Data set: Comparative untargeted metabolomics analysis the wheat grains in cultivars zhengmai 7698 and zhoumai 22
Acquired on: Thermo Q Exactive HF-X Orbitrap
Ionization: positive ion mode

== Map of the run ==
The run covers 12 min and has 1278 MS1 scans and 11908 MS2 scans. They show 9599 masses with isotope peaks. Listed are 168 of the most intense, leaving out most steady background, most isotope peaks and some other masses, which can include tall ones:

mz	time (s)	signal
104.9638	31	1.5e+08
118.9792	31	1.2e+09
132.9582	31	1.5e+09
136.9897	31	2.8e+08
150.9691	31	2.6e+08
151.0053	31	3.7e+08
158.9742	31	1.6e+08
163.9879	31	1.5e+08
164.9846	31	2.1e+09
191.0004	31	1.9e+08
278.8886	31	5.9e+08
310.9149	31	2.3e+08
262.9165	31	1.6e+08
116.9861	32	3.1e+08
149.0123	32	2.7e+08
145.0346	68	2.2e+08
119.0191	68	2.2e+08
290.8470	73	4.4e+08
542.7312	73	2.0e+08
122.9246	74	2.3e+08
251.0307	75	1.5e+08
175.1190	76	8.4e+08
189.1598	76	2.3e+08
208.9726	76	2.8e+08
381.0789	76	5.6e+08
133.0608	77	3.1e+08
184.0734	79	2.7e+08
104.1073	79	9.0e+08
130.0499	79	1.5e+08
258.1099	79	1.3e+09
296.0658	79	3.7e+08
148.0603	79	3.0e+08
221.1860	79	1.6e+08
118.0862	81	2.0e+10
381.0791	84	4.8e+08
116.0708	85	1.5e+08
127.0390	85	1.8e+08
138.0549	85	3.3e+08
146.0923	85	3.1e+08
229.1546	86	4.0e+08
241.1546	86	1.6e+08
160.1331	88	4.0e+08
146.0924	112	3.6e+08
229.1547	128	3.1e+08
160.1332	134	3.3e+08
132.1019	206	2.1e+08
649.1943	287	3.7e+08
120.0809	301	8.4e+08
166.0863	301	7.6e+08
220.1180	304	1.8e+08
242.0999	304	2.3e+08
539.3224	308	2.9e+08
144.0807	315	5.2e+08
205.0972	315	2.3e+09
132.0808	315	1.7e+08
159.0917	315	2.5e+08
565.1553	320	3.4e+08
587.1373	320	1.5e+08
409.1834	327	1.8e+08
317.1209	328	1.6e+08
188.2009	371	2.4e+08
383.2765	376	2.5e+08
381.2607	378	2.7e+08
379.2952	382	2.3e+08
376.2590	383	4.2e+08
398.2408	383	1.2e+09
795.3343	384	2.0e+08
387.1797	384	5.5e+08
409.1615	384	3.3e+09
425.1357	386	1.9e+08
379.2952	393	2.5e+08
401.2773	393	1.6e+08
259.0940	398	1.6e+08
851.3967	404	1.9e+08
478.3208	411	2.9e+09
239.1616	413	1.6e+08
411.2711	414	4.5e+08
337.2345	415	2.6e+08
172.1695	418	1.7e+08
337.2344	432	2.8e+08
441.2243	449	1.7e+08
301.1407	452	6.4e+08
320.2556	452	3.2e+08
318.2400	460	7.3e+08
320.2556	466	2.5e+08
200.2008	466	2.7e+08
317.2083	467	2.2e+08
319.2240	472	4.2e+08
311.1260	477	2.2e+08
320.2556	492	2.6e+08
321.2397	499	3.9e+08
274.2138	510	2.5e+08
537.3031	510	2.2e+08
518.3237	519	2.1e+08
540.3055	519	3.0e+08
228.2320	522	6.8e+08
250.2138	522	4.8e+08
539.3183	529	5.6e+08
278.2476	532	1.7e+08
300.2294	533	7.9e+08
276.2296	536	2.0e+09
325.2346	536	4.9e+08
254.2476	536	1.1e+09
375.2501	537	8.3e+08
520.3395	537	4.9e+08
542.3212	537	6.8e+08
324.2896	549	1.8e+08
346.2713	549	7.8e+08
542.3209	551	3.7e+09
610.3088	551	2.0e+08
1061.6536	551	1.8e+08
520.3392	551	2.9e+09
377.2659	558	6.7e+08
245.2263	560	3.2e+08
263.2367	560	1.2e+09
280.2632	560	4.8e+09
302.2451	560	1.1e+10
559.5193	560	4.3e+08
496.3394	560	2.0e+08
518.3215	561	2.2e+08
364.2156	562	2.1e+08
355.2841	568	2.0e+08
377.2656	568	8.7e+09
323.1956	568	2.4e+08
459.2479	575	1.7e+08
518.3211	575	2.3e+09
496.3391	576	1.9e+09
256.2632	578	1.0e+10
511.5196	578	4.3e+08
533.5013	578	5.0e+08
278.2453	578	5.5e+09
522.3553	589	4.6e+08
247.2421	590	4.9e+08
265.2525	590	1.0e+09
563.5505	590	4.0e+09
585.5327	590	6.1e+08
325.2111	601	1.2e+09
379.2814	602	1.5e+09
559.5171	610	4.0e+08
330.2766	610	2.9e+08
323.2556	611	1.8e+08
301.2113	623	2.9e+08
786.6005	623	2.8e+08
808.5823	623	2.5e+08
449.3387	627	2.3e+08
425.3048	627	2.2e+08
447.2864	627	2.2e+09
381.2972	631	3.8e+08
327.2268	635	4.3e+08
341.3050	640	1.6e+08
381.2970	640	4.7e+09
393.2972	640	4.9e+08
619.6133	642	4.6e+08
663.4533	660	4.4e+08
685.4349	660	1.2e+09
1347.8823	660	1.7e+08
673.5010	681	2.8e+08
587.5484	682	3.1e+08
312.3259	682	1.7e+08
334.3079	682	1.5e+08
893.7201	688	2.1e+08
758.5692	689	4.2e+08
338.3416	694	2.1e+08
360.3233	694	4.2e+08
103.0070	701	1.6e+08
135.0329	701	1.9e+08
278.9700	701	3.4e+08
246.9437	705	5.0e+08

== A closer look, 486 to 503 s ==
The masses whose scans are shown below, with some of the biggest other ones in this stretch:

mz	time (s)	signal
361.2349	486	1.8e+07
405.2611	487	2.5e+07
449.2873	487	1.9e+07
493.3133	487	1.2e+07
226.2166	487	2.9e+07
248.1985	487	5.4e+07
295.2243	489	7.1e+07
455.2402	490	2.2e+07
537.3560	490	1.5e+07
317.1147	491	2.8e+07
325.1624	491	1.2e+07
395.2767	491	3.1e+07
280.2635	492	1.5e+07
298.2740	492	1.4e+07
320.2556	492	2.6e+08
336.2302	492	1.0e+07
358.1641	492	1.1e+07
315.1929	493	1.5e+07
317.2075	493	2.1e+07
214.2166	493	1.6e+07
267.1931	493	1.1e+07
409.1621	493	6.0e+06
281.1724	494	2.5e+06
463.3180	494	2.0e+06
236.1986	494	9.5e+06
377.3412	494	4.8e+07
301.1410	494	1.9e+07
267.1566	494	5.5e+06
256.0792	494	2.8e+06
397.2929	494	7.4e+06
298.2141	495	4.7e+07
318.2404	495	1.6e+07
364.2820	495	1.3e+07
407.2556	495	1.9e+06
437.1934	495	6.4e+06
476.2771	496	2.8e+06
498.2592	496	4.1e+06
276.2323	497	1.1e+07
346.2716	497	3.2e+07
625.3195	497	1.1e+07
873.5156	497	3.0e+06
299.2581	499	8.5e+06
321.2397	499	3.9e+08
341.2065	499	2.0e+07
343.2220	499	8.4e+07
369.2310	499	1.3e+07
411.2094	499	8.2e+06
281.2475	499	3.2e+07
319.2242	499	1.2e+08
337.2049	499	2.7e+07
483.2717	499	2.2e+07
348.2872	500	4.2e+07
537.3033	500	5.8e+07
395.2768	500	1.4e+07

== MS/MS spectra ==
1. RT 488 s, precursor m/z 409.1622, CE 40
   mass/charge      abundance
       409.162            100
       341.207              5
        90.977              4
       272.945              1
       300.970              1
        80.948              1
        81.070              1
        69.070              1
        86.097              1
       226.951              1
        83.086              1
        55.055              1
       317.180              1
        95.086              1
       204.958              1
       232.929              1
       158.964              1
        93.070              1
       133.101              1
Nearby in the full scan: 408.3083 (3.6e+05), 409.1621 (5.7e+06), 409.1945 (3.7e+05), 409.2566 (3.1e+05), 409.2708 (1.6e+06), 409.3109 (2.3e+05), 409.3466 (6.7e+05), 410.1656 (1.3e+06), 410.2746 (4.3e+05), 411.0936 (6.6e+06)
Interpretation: Small ions: 95.086 C7H11+, 93.070 C7H9+, 86.097 C5H12N+, 83.086 C6H11+, 81.070 C6H9+, 69.070 C5H9+. Often a marker: 86.097 (leucine or isoleucine immonium); isomers are possible.

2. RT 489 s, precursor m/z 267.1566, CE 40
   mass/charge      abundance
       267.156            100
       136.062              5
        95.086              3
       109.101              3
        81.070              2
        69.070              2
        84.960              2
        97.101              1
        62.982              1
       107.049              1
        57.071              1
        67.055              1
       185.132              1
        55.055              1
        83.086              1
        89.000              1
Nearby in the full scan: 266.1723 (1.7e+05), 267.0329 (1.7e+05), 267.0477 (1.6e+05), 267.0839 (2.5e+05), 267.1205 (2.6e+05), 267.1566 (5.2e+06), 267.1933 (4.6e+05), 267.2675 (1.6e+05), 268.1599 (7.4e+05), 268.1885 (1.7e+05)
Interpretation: Ion C13H24NaO4+, likely [M+Na]+ of C13H24O4; structure open. This scan alone may not settle the call. (p = 0.74).
Peaks: m/z 55.055 C4H7+ | m/z 57.071 C4H9+ | m/z 67.055 C5H7+ | m/z 69.070 C5H9+ (C8H15NaO4 lost) | m/z 81.070 C6H9+ (C7H15NaO4 lost) | m/z 83.086 C6H11+ (C7H13NaO4 lost) | m/z 95.086 C7H11+ (C6H13NaO4 lost) | m/z 97.101 C7H13+ (C6H11NaO4 lost) | m/z 107.049 C7H7O+ | m/z 109.101 C8H13+ (C5H11NaO4 lost) | m/z 267.156 precursor
Chance of each structure for C13H24O4 [M+Na]+: Brassylic acid, O=C(O)CCCCCCCCCCCC(=O)O (0.18) | 12-methoxy-12-oxododecanoic acid, COC(=O)CCCCCCCCCCC(=O)O (0.04) | other (0.78)

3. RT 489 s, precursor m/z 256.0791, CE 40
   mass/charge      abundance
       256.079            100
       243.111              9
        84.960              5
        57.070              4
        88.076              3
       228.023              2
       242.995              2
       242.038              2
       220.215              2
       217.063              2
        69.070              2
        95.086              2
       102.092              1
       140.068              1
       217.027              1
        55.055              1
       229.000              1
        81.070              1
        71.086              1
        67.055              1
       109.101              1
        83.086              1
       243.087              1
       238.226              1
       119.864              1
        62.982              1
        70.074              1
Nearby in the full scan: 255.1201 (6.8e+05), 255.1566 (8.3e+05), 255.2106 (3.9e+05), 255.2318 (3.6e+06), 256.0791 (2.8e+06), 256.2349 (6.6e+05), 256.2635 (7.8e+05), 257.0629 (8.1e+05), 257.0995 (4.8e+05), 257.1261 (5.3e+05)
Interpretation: Small ions: 102.092 C5H12NO+, 88.076 C4H10NO+, 71.086 C5H11+, 69.070 C5H9+, 67.055 C5H7+, 57.070 C4H9+, 55.055 C4H7+.

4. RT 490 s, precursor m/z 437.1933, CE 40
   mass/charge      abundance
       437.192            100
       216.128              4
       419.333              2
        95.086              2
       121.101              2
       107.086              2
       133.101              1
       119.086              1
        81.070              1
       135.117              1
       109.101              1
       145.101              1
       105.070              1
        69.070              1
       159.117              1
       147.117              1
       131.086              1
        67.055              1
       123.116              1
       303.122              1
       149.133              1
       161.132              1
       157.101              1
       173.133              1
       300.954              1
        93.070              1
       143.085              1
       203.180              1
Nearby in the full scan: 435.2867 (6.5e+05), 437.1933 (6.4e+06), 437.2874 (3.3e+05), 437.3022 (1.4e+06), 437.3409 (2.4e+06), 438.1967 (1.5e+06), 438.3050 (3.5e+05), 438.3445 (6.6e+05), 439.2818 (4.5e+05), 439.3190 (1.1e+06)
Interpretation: Small ions: 173.133 C13H17+, 157.101 C12H13+, 149.133 C11H17+, 147.117 C11H15+, 145.101 C11H13+, 143.085 C11H11+, 133.101 C10H13+, 131.086 C10H11+, 121.101 C9H13+, 119.086 C9H11+, 109.101 C8H13+, 107.086 C8H11+, 105.070 C8H9+, 95.086 C7H11+, 93.070 C7H9+, 81.070 C6H9+, 69.070 C5H9+, 67.055 C5H7+.

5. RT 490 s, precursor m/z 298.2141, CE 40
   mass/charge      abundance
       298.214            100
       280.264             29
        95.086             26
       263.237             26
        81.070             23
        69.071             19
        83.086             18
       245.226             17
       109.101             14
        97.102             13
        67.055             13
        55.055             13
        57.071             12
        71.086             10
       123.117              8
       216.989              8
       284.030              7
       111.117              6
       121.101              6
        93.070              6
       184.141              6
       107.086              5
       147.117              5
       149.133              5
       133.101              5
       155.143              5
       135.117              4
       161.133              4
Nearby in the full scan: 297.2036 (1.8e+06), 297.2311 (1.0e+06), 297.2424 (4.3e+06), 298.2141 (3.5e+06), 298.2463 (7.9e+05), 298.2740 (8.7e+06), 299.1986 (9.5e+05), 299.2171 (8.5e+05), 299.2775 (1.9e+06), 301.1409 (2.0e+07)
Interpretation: Ion C18H29NNaO+, likely [M+Na]+ of C18H29NO; structure open. Another ion of the same compound would help confirm this. (p = 0.82) The spectrum may be mixed.
Peaks: m/z 55.055 C4H7+ | m/z 57.071 C4H9+ | m/z 67.055 C5H7+ | m/z 69.071 C5H9+ | m/z 71.086 C5H11+ | m/z 81.070 C6H9+ | m/z 83.086 C6H11+ | m/z 93.070 C7H9+ | m/z 95.086 C7H11+ | m/z 97.102 C7H13+ | m/z 107.086 C8H11+ (C10H18NNaO lost) | m/z 109.101 C8H13+ (C10H16NNaO lost) | m/z 111.117 C8H15+ (C10H14NNaO lost) | m/z 121.101 C9H13+ (C9H16NNaO lost) | m/z 123.117 C9H15+ (C9H14NNaO lost) | m/z 133.101 C10H13+ (C8H16NNaO lost) | m/z 135.117 C10H15+ (C8H14NNaO lost) | m/z 147.117 C11H15+ (C7H14NNaO lost) | m/z 149.133 C11H17+ (C7H12NNaO lost) | m/z 155.143 C10H19O+ (C8H10NNa lost) | m/z 161.133 C12H17+ (C6H12NNaO lost) | m/z 245.226 C18H29+ (NNaO lost) | m/z 298.214 precursor

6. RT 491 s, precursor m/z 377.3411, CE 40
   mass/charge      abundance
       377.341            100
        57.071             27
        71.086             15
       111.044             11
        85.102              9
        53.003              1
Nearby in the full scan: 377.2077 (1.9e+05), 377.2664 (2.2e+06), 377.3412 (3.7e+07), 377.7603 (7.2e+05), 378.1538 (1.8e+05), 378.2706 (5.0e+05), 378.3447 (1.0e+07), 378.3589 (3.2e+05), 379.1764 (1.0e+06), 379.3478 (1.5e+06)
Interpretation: [M+H]+ of C25H44O2; a weak lead is 5-Nonadecylresorcinol, CCCCCCCCCCCCCCCCCCCc1cc(O)cc(O)c1 or something close to it. (p = 0.60).
Peaks: m/z 57.071 C4H9+ | m/z 71.086 C5H11+ | m/z 85.102 C6H13+ | m/z 111.044 C6H7O2+ | m/z 377.341 precursor

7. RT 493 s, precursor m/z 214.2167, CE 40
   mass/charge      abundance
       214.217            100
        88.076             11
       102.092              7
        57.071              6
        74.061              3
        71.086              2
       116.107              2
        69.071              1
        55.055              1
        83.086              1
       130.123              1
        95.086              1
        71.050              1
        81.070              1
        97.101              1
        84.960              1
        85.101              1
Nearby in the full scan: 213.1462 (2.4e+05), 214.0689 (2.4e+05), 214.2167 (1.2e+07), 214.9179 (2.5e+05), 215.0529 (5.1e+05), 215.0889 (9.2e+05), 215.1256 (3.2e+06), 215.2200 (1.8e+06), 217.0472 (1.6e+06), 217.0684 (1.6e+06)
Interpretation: [M+H]+ of C13H27NO; a weak lead is Tridecanamide, CCCCCCCCCCCCC(N)=O or something close to it. (p = 0.67). Likely class: Fatty Acyls.
Peaks: m/z 55.055 C4H7+ (C9H21NO lost) | m/z 57.071 C4H9+ (C9H19NO lost) | m/z 69.071 C5H9+ (C8H19NO lost) | m/z 71.050 C4H7O+ (C9H21N lost) | m/z 71.086 C5H11+ (C8H17NO lost) | m/z 74.061 C3H8NO+ (C10H20 lost) | m/z 81.070 C6H9+ | m/z 83.086 C6H11+ (C7H17NO lost) | m/z 85.101 C6H13+ (C7H15NO lost) | m/z 88.076 C4H10NO+ (C9H18 lost) | m/z 95.086 C7H11+ | m/z 97.101 C7H13+ (C6H15NO lost) | m/z 102.092 C5H12NO+ (C8H16 lost) | m/z 116.107 C6H14NO+ (C7H14 lost) | m/z 130.123 C7H16NO+ (C6H12 lost) | m/z 214.217 precursor

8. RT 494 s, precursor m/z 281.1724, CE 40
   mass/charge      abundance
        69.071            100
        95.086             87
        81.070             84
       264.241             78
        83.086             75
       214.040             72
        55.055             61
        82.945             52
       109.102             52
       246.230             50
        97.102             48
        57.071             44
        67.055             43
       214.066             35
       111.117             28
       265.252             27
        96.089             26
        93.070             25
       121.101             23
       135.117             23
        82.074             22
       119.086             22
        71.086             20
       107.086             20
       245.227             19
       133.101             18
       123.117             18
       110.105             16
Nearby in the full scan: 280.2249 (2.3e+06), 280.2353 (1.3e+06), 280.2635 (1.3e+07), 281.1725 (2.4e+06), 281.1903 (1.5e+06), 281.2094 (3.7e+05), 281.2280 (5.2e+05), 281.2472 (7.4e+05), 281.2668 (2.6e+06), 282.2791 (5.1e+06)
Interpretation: Small ions: 123.117 C9H15+, 111.117 C8H15+, 109.102 C8H13+, 97.102 C7H13+, 95.086 C7H11+, 83.086 C6H11+, 81.070 C6H9+, 71.086 C5H11+, 69.071 C5H9+, 67.055 C5H7+, 57.071 C4H9+, 55.055 C4H7+. The spectrum may be mixed.

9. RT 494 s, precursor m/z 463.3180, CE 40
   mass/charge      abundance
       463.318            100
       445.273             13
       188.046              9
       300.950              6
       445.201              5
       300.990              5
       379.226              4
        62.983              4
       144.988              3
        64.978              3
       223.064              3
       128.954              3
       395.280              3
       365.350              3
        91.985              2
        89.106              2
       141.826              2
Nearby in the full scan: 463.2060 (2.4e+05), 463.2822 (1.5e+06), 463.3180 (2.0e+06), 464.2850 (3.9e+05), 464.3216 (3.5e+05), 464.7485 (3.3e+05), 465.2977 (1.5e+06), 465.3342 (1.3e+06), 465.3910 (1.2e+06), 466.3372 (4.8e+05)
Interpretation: Likely siloxane background ion. This scan alone may not settle the call. (p = 0.93)

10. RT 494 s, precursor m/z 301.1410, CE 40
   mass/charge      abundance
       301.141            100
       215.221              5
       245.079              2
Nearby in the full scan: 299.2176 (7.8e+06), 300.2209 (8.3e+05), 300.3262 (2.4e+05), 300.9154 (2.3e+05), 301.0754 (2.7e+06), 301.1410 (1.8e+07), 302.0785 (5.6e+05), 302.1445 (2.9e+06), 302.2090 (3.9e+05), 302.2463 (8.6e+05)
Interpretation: Ion formula C16H22NaO4+; adduct and structure open. This scan alone may not settle the call.

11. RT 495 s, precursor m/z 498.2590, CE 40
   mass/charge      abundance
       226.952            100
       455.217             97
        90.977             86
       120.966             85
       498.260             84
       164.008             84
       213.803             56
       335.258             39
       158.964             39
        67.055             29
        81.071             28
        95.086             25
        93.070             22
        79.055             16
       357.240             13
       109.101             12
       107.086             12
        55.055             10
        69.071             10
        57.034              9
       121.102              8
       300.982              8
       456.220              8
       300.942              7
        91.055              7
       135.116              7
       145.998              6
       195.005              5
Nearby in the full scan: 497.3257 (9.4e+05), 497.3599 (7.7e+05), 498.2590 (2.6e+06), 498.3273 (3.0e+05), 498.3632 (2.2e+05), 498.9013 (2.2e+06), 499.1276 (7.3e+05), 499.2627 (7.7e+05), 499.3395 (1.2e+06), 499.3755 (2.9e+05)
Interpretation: Ion formula C23H42NNaO7P+; adduct and structure open. (p = 0.99) Likely class: Glycerophospholipids. The spectrum may be mixed.
Peaks: m/z 55.055 C4H7+ | m/z 57.034 C3H5O+ | m/z 67.055 C5H7+ | m/z 69.071 C5H9+ | m/z 79.055 C6H7+ | m/z 81.071 C6H9+ | m/z 91.055 C7H7+ | m/z 93.070 C7H9+ | m/z 95.086 C7H11+ | m/z 107.086 C8H11+ | m/z 109.101 C8H13+ | m/z 121.102 C9H13+ | m/z 135.116 C10H15+ | m/z 145.998 C2H6NNaO3P+ | m/z 164.008 C2H8NNaO4P+ | m/z 335.258 C19H36NaO3+ (C4H6NO4P lost) | m/z 357.240 C21H34NaO3+ (C2H8NO4P lost) | m/z 455.217 C21H37NaO7P+ (C2H5N lost) | m/z 498.260 precursor

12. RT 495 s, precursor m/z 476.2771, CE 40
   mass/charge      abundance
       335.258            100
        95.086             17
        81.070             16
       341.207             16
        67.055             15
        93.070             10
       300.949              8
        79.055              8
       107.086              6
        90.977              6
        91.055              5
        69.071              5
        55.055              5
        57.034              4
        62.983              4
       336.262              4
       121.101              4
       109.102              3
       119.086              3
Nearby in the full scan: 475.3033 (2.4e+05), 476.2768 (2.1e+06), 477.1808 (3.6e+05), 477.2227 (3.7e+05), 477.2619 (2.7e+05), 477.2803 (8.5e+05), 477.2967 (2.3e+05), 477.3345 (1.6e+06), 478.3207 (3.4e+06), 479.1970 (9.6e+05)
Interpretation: LPE 18:3, C23H42NO7P, [M+H]+; lysophosphatidylethanolamine by its class-specific fragments.
Peaks: m/z 55.055 C4H7+ | m/z 57.034 C3H5O+ | m/z 67.055 C5H7+ | m/z 69.071 C5H9+ | m/z 79.055 C6H7+ | m/z 81.070 C6H9+ | m/z 91.055 C7H7+ | m/z 93.070 C7H9+ | m/z 95.086 C7H11+ | m/z 107.086 C8H11+ | m/z 335.258 C21H35O3+ (C2H8NO4P lost)

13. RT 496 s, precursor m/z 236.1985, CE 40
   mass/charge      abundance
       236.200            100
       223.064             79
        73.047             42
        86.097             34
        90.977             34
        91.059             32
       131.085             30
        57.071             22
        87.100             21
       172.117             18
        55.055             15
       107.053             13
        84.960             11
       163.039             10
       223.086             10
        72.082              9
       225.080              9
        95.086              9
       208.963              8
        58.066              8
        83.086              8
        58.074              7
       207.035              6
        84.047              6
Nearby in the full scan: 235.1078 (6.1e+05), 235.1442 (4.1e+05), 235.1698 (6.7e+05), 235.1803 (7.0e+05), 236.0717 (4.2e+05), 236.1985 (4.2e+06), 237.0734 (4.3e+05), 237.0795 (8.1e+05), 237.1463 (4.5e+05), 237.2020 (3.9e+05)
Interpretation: Comes out with scan 7, and the two masses fit one molecule, C13H27NO, as [M+H]+ there and [M+Na]+ here. The ion is then C13H27NNaO+.

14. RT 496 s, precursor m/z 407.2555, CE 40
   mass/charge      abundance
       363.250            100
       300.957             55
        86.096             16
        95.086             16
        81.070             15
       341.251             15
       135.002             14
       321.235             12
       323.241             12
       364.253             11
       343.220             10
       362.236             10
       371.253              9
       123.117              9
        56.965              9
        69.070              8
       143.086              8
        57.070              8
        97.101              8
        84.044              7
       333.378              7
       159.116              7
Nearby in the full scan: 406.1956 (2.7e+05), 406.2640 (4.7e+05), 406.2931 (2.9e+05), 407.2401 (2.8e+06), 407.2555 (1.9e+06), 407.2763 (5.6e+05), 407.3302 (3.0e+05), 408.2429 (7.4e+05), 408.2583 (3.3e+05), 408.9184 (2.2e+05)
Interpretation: Small ions: 143.086 C11H11+, 123.117 C9H15+, 95.086 C7H11+, 86.096 C5H12N+, 81.070 C6H9+, 69.070 C5H9+, 57.070 C4H9+. Often a marker: 86.096 (leucine or isoleucine immonium); isomers are possible. The spectrum may be mixed.

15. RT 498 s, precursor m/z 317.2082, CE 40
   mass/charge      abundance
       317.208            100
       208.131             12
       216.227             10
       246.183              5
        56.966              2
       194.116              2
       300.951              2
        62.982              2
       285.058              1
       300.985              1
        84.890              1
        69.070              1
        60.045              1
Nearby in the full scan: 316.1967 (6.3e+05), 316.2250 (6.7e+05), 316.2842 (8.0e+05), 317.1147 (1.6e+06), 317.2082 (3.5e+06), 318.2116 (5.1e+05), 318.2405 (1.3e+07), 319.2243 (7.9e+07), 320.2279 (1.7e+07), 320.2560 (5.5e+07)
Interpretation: Small ions: 69.070 C5H9+, 60.045 C2H6NO+.

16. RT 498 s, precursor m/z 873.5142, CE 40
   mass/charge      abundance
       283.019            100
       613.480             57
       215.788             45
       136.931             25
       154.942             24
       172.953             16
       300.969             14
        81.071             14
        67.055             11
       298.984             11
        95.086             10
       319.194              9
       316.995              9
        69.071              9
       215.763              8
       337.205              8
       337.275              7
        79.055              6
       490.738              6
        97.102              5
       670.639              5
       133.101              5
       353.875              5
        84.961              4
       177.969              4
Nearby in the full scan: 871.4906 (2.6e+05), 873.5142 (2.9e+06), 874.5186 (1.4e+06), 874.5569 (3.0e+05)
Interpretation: Small ions: 97.102 C7H13+, 95.086 C7H11+, 81.071 C6H9+, 79.055 C6H7+, 69.071 C5H9+.

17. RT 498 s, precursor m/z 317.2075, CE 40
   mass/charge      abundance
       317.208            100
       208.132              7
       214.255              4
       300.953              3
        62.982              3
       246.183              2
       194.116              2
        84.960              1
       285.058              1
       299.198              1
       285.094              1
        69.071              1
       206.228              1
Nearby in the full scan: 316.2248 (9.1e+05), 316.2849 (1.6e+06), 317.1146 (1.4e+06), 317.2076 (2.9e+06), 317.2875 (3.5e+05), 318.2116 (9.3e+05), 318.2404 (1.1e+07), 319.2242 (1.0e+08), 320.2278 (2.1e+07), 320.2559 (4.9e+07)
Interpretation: Losses from the precursor: H2O to 299.198. Small ions: 69.071 C5H9+.

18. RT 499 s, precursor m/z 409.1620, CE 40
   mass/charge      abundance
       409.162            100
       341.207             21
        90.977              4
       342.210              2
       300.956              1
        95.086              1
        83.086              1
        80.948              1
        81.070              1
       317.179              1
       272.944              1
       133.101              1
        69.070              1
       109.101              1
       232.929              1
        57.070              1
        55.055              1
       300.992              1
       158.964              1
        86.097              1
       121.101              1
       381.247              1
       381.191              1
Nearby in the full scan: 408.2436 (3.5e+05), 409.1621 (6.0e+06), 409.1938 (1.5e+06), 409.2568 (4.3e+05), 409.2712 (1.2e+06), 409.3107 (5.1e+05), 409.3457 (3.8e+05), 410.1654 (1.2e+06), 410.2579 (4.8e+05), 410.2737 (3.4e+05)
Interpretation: Small ions: 95.086 C7H11+, 83.086 C6H11+.

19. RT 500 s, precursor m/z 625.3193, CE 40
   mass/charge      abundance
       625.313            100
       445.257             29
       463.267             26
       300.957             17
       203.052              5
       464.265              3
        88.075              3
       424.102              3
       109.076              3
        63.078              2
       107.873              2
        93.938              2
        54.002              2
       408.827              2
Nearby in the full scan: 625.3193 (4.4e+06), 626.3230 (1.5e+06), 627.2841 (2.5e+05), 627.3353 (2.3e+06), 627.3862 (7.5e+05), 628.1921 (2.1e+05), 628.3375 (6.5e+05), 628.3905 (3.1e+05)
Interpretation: Losses from the precursor: C6H10O5 to 463.267, C6H12O6 to 445.257.

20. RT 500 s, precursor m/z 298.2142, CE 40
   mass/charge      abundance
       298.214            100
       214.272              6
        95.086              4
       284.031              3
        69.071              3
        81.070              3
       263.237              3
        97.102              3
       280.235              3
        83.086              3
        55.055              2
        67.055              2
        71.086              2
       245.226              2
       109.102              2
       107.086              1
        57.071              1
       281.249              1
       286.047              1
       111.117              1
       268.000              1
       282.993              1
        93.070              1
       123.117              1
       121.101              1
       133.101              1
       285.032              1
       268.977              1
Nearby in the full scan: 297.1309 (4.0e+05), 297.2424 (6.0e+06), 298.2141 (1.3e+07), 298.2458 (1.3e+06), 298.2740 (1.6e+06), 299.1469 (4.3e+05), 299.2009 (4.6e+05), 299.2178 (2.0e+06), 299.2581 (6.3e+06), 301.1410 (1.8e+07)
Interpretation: Ion formula probably C18H29NNaO+. Another ion of the same compound would help confirm this. (p = 0.74).
Peaks: m/z 55.055 C4H7+ | m/z 57.071 C4H9+ | m/z 67.055 C5H7+ | m/z 69.071 C5H9+ | m/z 71.086 C5H11+ | m/z 81.070 C6H9+ | m/z 83.086 C6H11+ | m/z 93.070 C7H9+ | m/z 95.086 C7H11+ | m/z 97.102 C7H13+ | m/z 107.086 C8H11+ (C10H18NNaO lost) | m/z 109.102 C8H13+ (C10H16NNaO lost) | m/z 111.117 C8H15+ (C10H14NNaO lost) | m/z 121.101 C9H13+ (C9H16NNaO lost) | m/z 123.117 C9H15+ (C9H14NNaO lost) | m/z 133.101 C10H13+ (C8H16NNaO lost) | m/z 298.214 precursor

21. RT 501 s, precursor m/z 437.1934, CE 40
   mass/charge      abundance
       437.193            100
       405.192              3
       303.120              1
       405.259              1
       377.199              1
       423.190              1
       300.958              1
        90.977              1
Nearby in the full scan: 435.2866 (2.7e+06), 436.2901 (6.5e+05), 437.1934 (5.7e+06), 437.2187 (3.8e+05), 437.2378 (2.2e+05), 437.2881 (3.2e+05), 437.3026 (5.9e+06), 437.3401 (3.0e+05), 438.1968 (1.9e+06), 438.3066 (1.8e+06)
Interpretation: Ion formula probably C24H30NaO6+. This scan alone may not settle the call. The spectrum may be mixed.

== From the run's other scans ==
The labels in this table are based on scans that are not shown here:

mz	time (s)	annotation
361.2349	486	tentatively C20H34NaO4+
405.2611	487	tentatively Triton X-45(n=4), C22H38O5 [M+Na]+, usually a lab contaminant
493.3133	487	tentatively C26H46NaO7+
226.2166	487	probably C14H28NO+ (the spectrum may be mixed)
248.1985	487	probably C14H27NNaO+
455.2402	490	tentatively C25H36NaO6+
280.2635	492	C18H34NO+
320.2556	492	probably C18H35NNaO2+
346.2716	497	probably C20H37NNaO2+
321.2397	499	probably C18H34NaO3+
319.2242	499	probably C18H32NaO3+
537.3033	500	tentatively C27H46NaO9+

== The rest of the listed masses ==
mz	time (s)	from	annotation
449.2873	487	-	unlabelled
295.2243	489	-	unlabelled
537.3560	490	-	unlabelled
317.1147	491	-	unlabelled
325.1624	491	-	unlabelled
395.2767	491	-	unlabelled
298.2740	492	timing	probably [M+H]+ of the molecule that gives 320.2556 (C18H35NO2)
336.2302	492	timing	probably [M+K]+ of the molecule that gives 320.2556 (C18H35NO2)
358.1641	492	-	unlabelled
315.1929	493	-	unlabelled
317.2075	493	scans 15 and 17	unlabelled
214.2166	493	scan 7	tentatively Tridecanamide or an isomer, C13H27NO [M+H]+
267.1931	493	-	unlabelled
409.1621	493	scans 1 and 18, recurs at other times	unlabelled (perhaps background, or a peak's tail)
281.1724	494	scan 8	unlabelled
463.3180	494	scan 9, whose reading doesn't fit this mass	unlabelled
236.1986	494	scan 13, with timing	probably [M+Na]+ of the molecule that gives 214.2166 (tentatively Tridecanamide or an isomer)
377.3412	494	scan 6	tentatively 5-Nonadecylresorcinol or an isomer, C25H44O2 [M+H]+
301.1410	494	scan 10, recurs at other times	probably C16H22NaO4+ (perhaps background, or a peak's tail)
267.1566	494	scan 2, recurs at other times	probably C13H24O4 [M+Na]+ (perhaps background, or a peak's tail)
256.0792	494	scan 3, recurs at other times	unlabelled (perhaps background, or a peak's tail)
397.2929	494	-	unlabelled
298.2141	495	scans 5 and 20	probably C18H29NO [M+Na]+ (the spectrum may be mixed)
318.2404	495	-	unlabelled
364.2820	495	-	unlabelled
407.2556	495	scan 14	unlabelled
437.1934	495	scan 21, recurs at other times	tentatively C24H30NaO6+ (the spectrum may be mixed) (perhaps background, or a peak's tail)
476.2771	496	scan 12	LPE 18:3, C23H42NO7P [M+H]+
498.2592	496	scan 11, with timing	probably [M+Na]+ of the molecule that gives 476.2771 (LPE 18:3)
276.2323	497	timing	probably [M+H]+ of the molecule that gives 298.2141 (C18H29NO)
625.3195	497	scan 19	unlabelled
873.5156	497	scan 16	unlabelled
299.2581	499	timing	probably [M+H]+ of the molecule that gives 321.2397 (C18H34O3)
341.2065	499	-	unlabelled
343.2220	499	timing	probably [M+2Na-H]+ of the molecule that gives 321.2397 (C18H34O3)
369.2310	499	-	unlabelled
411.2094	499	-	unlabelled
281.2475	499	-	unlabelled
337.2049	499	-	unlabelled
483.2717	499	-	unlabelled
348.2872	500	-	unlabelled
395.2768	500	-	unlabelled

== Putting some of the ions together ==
- At 492 s, 3 masses probably come from one molecule, C18H35NO2: 320.2556 [M+Na]+, 298.2740 [M+H]+ and 336.2302 [M+K]+.
- At 493 s, 2 masses probably come from one molecule, tentatively Tridecanamide or an isomer (C13H27NO): 214.2166 [M+H]+ and 236.1986 [M+Na]+.
- At 495 s, 2 masses probably come from one molecule, C18H29NO: 298.2141 [M+Na]+ and 276.2323 [M+H]+.
- At 496 s, 2 masses probably come from one molecule, LPE 18:3 (C23H42NO7P): 476.2771 [M+H]+ and 498.2592 [M+Na]+.
- At 499 s, 3 masses probably come from one molecule, C18H34O3: 321.2397 [M+Na]+, 299.2581 [M+H]+ and 343.2220 [M+2Na-H]+.